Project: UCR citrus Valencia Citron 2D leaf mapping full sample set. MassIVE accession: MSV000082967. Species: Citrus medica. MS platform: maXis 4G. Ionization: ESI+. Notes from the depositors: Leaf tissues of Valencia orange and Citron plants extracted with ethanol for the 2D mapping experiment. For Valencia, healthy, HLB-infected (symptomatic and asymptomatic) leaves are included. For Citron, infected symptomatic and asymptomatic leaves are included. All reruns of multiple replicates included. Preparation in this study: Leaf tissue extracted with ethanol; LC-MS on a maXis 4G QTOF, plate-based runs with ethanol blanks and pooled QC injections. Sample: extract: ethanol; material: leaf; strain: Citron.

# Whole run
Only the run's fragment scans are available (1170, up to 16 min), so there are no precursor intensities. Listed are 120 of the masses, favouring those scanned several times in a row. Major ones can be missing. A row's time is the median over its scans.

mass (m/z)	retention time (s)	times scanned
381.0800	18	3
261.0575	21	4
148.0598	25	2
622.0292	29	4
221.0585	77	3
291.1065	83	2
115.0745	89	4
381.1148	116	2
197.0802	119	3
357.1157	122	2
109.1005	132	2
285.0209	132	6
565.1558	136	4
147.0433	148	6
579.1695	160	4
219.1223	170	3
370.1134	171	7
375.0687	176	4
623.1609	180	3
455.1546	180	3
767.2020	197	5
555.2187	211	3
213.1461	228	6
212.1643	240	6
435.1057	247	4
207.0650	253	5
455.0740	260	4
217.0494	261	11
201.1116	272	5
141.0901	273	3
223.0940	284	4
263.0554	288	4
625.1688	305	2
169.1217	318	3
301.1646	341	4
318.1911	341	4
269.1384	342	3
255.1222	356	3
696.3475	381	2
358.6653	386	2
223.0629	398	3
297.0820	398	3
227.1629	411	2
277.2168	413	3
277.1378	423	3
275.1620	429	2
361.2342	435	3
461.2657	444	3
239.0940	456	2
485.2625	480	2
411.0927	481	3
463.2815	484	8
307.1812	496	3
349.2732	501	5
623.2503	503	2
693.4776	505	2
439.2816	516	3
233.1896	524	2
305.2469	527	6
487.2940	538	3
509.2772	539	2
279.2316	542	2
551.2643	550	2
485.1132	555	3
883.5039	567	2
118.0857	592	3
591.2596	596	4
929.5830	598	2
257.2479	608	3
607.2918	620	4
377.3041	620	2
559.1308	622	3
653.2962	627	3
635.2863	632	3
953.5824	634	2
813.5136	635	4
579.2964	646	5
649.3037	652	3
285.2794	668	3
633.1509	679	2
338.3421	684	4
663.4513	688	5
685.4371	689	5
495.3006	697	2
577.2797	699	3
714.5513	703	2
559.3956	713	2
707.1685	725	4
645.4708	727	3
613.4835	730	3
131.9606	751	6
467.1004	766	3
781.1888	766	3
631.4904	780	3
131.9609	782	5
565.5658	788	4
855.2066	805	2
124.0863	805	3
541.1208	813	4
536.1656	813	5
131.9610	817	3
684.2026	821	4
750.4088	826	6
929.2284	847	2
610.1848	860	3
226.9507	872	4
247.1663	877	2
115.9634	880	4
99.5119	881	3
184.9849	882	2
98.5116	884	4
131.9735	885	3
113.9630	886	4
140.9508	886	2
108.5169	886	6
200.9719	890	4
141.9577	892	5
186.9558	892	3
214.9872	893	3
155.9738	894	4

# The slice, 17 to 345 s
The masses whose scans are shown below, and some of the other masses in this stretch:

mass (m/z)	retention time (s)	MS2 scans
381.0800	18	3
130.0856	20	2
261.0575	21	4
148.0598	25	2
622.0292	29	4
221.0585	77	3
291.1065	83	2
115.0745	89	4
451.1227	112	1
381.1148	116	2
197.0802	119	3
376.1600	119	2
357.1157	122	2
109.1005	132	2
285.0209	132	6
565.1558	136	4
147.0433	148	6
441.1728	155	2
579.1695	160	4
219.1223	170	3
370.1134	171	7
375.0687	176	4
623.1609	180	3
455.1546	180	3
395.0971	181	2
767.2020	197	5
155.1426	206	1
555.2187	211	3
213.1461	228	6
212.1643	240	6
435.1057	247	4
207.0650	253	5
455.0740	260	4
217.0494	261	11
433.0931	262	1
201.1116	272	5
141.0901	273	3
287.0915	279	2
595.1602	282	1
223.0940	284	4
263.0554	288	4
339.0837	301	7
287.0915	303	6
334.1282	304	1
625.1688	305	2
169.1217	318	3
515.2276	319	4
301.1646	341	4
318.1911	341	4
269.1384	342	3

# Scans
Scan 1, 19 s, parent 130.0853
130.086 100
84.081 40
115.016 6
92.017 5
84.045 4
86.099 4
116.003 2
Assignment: Likely formula C6H11NO2 ([M+H]+, ion C6H12NO2+). Likely class: Carboxylic acids and derivatives.
Structure candidates for C6H11NO2 [M+H]+, most likely first:
  Pipecolic acid, O=C(O)C1CCCCN1 (19%)
  N-Methyl-L-proline, CN1CCCC1C(=O)O (5%)
  cycloleucine, NC1(C(=O)O)CCCC1 (3%)
  none of these (73%)
Peaks:
  84.045 C4H6NO+ (C2H6O lost)
  84.081 C5H10N+ (CH2O2 lost)
  130.086 C6H12NO2+ (precursor)

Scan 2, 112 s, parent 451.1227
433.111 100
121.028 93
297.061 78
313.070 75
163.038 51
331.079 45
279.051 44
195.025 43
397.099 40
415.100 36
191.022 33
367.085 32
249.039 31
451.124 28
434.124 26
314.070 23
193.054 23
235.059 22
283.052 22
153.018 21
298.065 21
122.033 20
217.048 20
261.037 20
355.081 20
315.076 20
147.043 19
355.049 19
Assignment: Likely formula C21H22O11 ([M+H]+, ion C21H23O11+).
Structure candidates for C21H22O11 [M+H]+, most likely first:
  6C-glucosyl-2-hydroxynaringenin, O=C(CC(=O)c1c(O)cc(O)c(C2OC(CO)C(O)C(O)C2O)c1O)c1ccc(O)cc1 (41%)
  O=C1CC(O)(c2ccc(O)cc2)Oc2c1c(O)cc(O)c2C1OC(CO)C(O)C(O)C1O (8%)
  none of these (51%)
Peaks:
  121.028 C7H5O2+
  147.043 C9H7O2+
  153.018 C7H5O4+
  163.038 C9H7O3+
  217.048 C12H9O4+
  235.059 C12H11O5+
  249.039 C12H9O6+
  261.037 C13H9O6+
  279.051 C13H11O7+
  297.061 C13H13O8+
  313.070 C17H13O6+
  331.079 C17H15O7+
  355.081 C19H15O7+
  415.100 C21H19O9+ (2 H2O lost)
  433.111 C21H21O10+ (H2O lost)
  451.124 C21H23O11+ (precursor)

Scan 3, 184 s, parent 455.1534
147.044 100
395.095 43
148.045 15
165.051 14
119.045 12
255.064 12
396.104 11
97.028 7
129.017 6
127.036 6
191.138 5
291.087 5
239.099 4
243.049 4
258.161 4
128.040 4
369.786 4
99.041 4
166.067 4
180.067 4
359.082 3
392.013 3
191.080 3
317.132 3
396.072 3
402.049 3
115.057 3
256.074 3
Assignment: Likely formula C21H26O11 ([M+H]+, ion C21H27O11+).
Peaks:
  97.028 C5H5O2+
  129.017 C5H5O4+
  147.044 C9H7O2+
  243.049 C10H11O7+
  291.087 C15H15O6+
  395.095 C18H19O10+ (C3H8O lost)

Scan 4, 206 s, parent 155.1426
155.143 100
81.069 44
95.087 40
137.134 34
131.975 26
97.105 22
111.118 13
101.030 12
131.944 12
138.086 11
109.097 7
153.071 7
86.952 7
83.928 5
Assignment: Likely formula C10H18O ([M+H]+, ion C10H19O+).

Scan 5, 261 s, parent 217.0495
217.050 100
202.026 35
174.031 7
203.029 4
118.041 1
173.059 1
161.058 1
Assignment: Bergapten, C12H8O4, [M+H]+, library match (level 2). SMILES c12cc3oc(=O)ccc3c(OC)c1cco2 The spectrum does not separate it from Isobergaptene (COc1cc2occc2c2oc(=O)ccc12).
Peaks:
  161.058 C10H9O2+ (C2O2 lost)
  173.059 C11H9O2+ (CO2 lost)
  217.050 C12H9O4+ (precursor)

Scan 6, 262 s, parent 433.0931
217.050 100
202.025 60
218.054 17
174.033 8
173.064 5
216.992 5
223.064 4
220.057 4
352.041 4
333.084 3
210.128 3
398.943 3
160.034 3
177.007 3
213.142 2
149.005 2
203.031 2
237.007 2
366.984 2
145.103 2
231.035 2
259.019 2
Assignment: Comes out with scan 5, and together they fit one molecule, C12H8O4, as [M+H]+ there and [2M+H]+ here. So this ion is probably C24H17O8+.
Peaks:
  217.050 C12H9O4+

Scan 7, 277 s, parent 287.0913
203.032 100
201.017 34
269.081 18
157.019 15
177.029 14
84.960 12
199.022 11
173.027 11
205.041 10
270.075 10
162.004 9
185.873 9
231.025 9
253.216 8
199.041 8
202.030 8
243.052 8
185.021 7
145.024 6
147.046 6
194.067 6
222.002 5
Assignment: Likely formula C16H14O5 ([M+H]+, ion C16H15O5+). Likely class: Coumarins and derivatives.
Structure candidates, most likely first:
  HY-N3480, C=C(C)C(O)COc1c2occc2cc2ccc(=O)oc12 as [M+H]+ (9%)
  Heraclenol, CC(C)(O)C(O)COc1c2occc2cc2ccc(=O)oc12 as [M+H-H2O]+ (7%)
  Pabulenol, C=C(C)C(O)COc1c2ccoc2cc2oc(=O)ccc12 as [M+H]+ (5%)
  none of these (79%)
Peaks:
  203.032 C11H7O4+ (C5H8O lost)
  269.081 C16H13O4+ (H2O lost)

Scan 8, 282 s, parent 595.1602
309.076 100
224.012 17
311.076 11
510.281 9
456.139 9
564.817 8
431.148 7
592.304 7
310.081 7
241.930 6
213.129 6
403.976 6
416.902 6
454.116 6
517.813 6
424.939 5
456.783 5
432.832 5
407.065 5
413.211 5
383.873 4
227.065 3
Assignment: Comes out with scan 7, and together they fit one molecule, C16H14O5, as [M+H]+ there and [2M+Na]+ here. The ion is then C32H28NaO10+.
Peaks:
  311.076 C14H15O8+

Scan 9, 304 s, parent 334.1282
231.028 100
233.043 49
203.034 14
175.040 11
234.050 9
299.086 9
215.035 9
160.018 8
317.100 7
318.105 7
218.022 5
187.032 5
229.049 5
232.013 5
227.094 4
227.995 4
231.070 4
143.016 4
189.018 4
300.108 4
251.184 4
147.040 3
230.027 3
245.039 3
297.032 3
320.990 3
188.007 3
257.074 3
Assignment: [M+NH4]+ of C17H16O6. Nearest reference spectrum Byakangelicol, COc1c2ccoc2c(OCC2OC2(C)C)c2oc(=O)ccc12; the fit is partial, so an isomer is as likely. Alternative with the same formula: Apaensin (C=C(C)C(O)COc1c2ccoc2c(OC)c2oc(=O)ccc12).
Peaks:
  175.040 C10H7O3+
  203.034 C11H7O4+
  229.049 C13H9O4+
  231.028 C12H7O5+
  233.043 C12H9O5+
  317.100 C17H17O6+ (NH3 lost)

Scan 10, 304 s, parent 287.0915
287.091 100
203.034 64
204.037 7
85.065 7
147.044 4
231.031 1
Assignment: Likely Oxypeucedanin, CC1(C)OC1COc1c2ccoc2cc2oc(=O)ccc12 (C16H14O5, [M+H]+). Likely class: Coumarins and derivatives.
Structure candidates for C16H14O5 [M+H]+, most likely first:
  Oxypeucedanin, CC1(C)OC1COc1c2ccoc2cc2oc(=O)ccc12 (86%)
  Pabulenol, C=C(C)C(O)COc1c2ccoc2cc2oc(=O)ccc12 (3%)
  none of these (11%)
Peaks:
  85.065 C5H9O+ from *CC1OC1(C)C
  147.044 C9H7O2+
  203.034 C11H7O4+ from *Oc1c2ccoc2cc2oc(=O)ccc12
  287.091 C16H15O5+ (precursor)

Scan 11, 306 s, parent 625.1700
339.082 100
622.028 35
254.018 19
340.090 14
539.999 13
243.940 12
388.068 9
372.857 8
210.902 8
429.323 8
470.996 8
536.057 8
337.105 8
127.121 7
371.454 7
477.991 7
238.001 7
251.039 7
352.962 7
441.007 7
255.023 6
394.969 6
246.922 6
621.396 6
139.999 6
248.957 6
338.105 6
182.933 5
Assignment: Tentative composition C33H30NaO11+. A better scan would help confirm this.
Structure candidates for C33H30O11 [M+Na]+, most likely first:
  COc1c2c(c(OCC3OC3(C)C)c3occc13)OC1(C=C2)OC(COc2c3ccoc3cc3oc(=O)ccc23)C(C)(C)O1 (8%)
  C=C(C)C(COc1c2occc2c(OC)c2ccc(=O)oc12)OC(C)(C)C(O)COc1c2ccoc2cc2oc(=O)ccc12 (4%)
  none of these (88%)
Peaks:
  251.039 C8H11O9+

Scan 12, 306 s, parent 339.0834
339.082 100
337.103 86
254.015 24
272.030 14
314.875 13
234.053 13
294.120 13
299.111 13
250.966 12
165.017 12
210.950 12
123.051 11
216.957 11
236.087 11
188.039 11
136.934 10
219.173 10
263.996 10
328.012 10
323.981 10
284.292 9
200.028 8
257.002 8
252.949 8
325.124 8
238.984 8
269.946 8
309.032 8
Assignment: Appears at about the same time as scan 9, and together they fit one molecule, C17H16O6, as [M+NH4]+ there and [M+Na]+ here. That would make the ion C17H16NaO6+.

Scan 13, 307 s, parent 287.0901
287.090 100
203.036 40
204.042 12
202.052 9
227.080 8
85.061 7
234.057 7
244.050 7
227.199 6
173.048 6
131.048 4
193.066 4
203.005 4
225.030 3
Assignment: Composition C16H15O5+; not identified further. A better scan would help confirm this.

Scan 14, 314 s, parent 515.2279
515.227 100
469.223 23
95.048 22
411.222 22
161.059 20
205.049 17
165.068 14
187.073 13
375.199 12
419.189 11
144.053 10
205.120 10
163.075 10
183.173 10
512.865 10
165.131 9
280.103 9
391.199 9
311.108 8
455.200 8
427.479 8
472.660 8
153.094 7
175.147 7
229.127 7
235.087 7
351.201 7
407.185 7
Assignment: Tentative composition C28H35O9+.

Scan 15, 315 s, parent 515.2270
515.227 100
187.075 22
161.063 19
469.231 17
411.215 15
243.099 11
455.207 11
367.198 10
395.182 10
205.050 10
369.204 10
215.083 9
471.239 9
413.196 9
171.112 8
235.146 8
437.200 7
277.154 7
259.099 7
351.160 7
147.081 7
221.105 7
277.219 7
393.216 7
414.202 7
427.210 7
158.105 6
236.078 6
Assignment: Tentative composition C28H35O9+.
Peaks:
  147.081 C10H11O+
  187.075 C12H11O2+
  205.050 C11H9O4+
  215.083 C17H11+
  235.146 C18H19+
  243.099 C15H15O3+
  351.160 C22H23O4+
  369.204 C23H29O4+
  395.182 C24H27O5+
  411.215 C25H31O5+
  413.196 C24H29O6+
  427.210 C25H31O6+ (C3H4O3 lost)
  455.207 C26H31O7+ (C2H4O2 lost)
  471.239 C27H35O7+ (CO2 lost)
  515.227 C28H35O9+ (precursor)

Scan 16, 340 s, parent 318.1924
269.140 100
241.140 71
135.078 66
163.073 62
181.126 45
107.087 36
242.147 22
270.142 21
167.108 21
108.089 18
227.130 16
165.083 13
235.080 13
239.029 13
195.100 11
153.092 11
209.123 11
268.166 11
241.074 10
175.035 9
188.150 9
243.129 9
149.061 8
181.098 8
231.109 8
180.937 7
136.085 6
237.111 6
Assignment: Composition C15H28NO6+; not identified further. A better scan would help confirm this. Much of the strong signal is not assigned to this ion.

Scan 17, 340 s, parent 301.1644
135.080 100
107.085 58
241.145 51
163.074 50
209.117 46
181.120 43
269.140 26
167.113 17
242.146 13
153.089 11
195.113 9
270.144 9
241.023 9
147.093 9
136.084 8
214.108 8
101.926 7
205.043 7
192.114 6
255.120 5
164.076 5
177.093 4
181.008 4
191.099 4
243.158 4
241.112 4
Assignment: Likely formula C15H24O6 ([M+H]+, ion C15H25O6+). A better scan would help confirm this.
Peaks:
  107.085 C8H11+
  135.080 C9H11O+
  163.074 C10H11O2+
  209.117 C12H17O3+ (C3H8O3 lost)
  255.120 C13H19O5+ (C2H6O lost)

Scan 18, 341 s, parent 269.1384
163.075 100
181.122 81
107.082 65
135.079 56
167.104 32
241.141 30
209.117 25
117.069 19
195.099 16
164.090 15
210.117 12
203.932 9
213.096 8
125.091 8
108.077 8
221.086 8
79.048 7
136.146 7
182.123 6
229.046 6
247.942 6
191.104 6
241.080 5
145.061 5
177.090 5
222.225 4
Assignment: Likely formula C14H20O5 ([M+H]+, ion C14H21O5+). A better scan would help confirm this.
Peaks:
  117.069 C9H9+
  135.079 C9H11O+
  163.075 C10H11O2+
  177.090 C11H13O2+ (C3H8O3 lost)
  181.122 C11H17O2+ (C3H4O3 lost)
  209.117 C12H17O3+ (C2H4O2 lost)
  241.141 C13H21O4+ (CO lost)

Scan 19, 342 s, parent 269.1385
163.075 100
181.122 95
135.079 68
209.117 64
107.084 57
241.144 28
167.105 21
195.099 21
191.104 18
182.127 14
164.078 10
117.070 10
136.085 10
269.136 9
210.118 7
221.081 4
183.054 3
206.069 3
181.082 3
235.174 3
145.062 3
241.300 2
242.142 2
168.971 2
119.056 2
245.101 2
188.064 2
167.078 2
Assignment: Composition C14H21O5+; not identified further.
Peaks:
  107.084 C8H11+
  117.070 C9H9+
  135.079 C9H11O+
  163.075 C10H11O2+
  167.105 C10H15O2+
  181.122 C11H17O2+ (C3H4O3 lost)
  209.117 C12H17O3+ (C2H4O2 lost)
  221.081 C12H13O4+
  241.144 C13H21O4+ (CO lost)
  269.136 C14H21O5+ (precursor)

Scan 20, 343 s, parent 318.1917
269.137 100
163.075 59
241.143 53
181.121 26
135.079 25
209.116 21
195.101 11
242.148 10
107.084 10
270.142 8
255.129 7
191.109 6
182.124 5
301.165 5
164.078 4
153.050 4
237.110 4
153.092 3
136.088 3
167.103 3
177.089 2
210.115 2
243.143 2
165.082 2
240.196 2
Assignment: Comes out with scan 17, and the two masses fit one molecule, C15H24O6, as [M+H]+ there and [M+NH4]+ here. The ion is then C15H28NO6+.
Peaks:
  107.084 C8H11+
  135.079 C9H11O+
  163.075 C10H11O2+
  181.121 C11H17O2+
  209.116 C12H17O3+
  241.143 C13H21O4+ (C2H7NO2 lost)
  269.137 C14H21O5+
  301.165 C15H25O6+ (NH3 lost)

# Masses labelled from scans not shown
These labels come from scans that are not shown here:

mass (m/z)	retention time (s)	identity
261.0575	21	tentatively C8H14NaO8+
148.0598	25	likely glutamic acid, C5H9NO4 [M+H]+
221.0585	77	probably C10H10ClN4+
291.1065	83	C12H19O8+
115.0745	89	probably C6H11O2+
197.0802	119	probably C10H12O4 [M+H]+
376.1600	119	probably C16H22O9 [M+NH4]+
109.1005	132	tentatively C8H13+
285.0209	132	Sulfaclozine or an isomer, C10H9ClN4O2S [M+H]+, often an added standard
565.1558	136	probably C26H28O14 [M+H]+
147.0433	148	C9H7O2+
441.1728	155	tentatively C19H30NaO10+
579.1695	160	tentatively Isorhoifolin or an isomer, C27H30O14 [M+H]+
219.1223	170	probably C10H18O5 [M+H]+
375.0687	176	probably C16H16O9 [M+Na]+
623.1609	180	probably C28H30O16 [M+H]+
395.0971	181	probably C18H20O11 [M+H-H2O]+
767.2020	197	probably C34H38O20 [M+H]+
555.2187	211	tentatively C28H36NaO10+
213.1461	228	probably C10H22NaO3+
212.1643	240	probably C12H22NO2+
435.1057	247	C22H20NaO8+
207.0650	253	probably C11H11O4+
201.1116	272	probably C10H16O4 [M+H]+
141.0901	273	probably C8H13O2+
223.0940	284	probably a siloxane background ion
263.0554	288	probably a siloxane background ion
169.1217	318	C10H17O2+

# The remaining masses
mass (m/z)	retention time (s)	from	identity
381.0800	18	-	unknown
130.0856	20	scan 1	probably C6H11NO2 [M+H]+
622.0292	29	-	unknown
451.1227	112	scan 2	probably C21H22O11 [M+H]+
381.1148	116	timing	probably [M+Na]+ of the molecule that gives 376.1600 (C16H22O9)
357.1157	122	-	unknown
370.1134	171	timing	probably [M+NH4]+ of the molecule that gives 375.0687 (C16H16O9)
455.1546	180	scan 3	probably C21H26O11 [M+H]+
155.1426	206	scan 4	probably C10H18O [M+H]+
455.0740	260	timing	probably [2M+Na]+ of the molecule that gives 217.0494 (putatively Bergapten or an isomer)
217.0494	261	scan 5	putatively Bergapten or an isomer, C12H8O4 [M+H]+
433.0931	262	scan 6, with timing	probably [2M+H]+ of the molecule that gives 217.0494 (putatively Bergapten or an isomer)
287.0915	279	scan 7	probably C16H14O5 [M+H]+
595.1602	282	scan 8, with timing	probably [2M+Na]+ of the molecule that gives 287.0915 (C16H14O5)
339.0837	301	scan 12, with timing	probably [M+Na]+ of the molecule that gives 334.1282 (tentatively Byakangelicol or an isomer)
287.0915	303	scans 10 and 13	likely Oxypeucedanin, C16H14O5 [M+H]+
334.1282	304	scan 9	tentatively Byakangelicol or an isomer, C17H16O6 [M+NH4]+
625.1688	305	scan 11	tentatively C33H30NaO11+
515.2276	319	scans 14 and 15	tentatively C28H35O9+
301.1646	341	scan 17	probably C15H24O6 [M+H]+
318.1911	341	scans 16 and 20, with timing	probably [M+NH4]+ of the molecule that gives 301.1646 (C15H24O6)
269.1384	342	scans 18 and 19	probably C14H20O5 [M+H]+

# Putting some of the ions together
- At 119 s, 2 masses probably come from one molecule, C16H22O9: 376.1600 [M+NH4]+ and 381.1148 [M+Na]+.
- At 176 s, 2 masses probably come from one molecule, C16H16O9: 375.0687 [M+Na]+ and 370.1134 [M+NH4]+.
- At 261 s, 3 masses probably come from one molecule, putatively Bergapten or an isomer (C12H8O4): 217.0494 [M+H]+, 433.0931 [2M+H]+ and 455.0740 [2M+Na]+.
- At 279 s, 2 masses probably come from one molecule, C16H14O5: 287.0915 [M+H]+ and 595.1602 [2M+Na]+.
- At 304 s, 2 masses probably come from one molecule, tentatively Byakangelicol or an isomer (C17H16O6): 334.1282 [M+NH4]+ and 339.0837 [M+Na]+.
- At 341 s, 2 masses probably come from one molecule, C15H24O6: 301.1646 [M+H]+ and 318.1911 [M+NH4]+.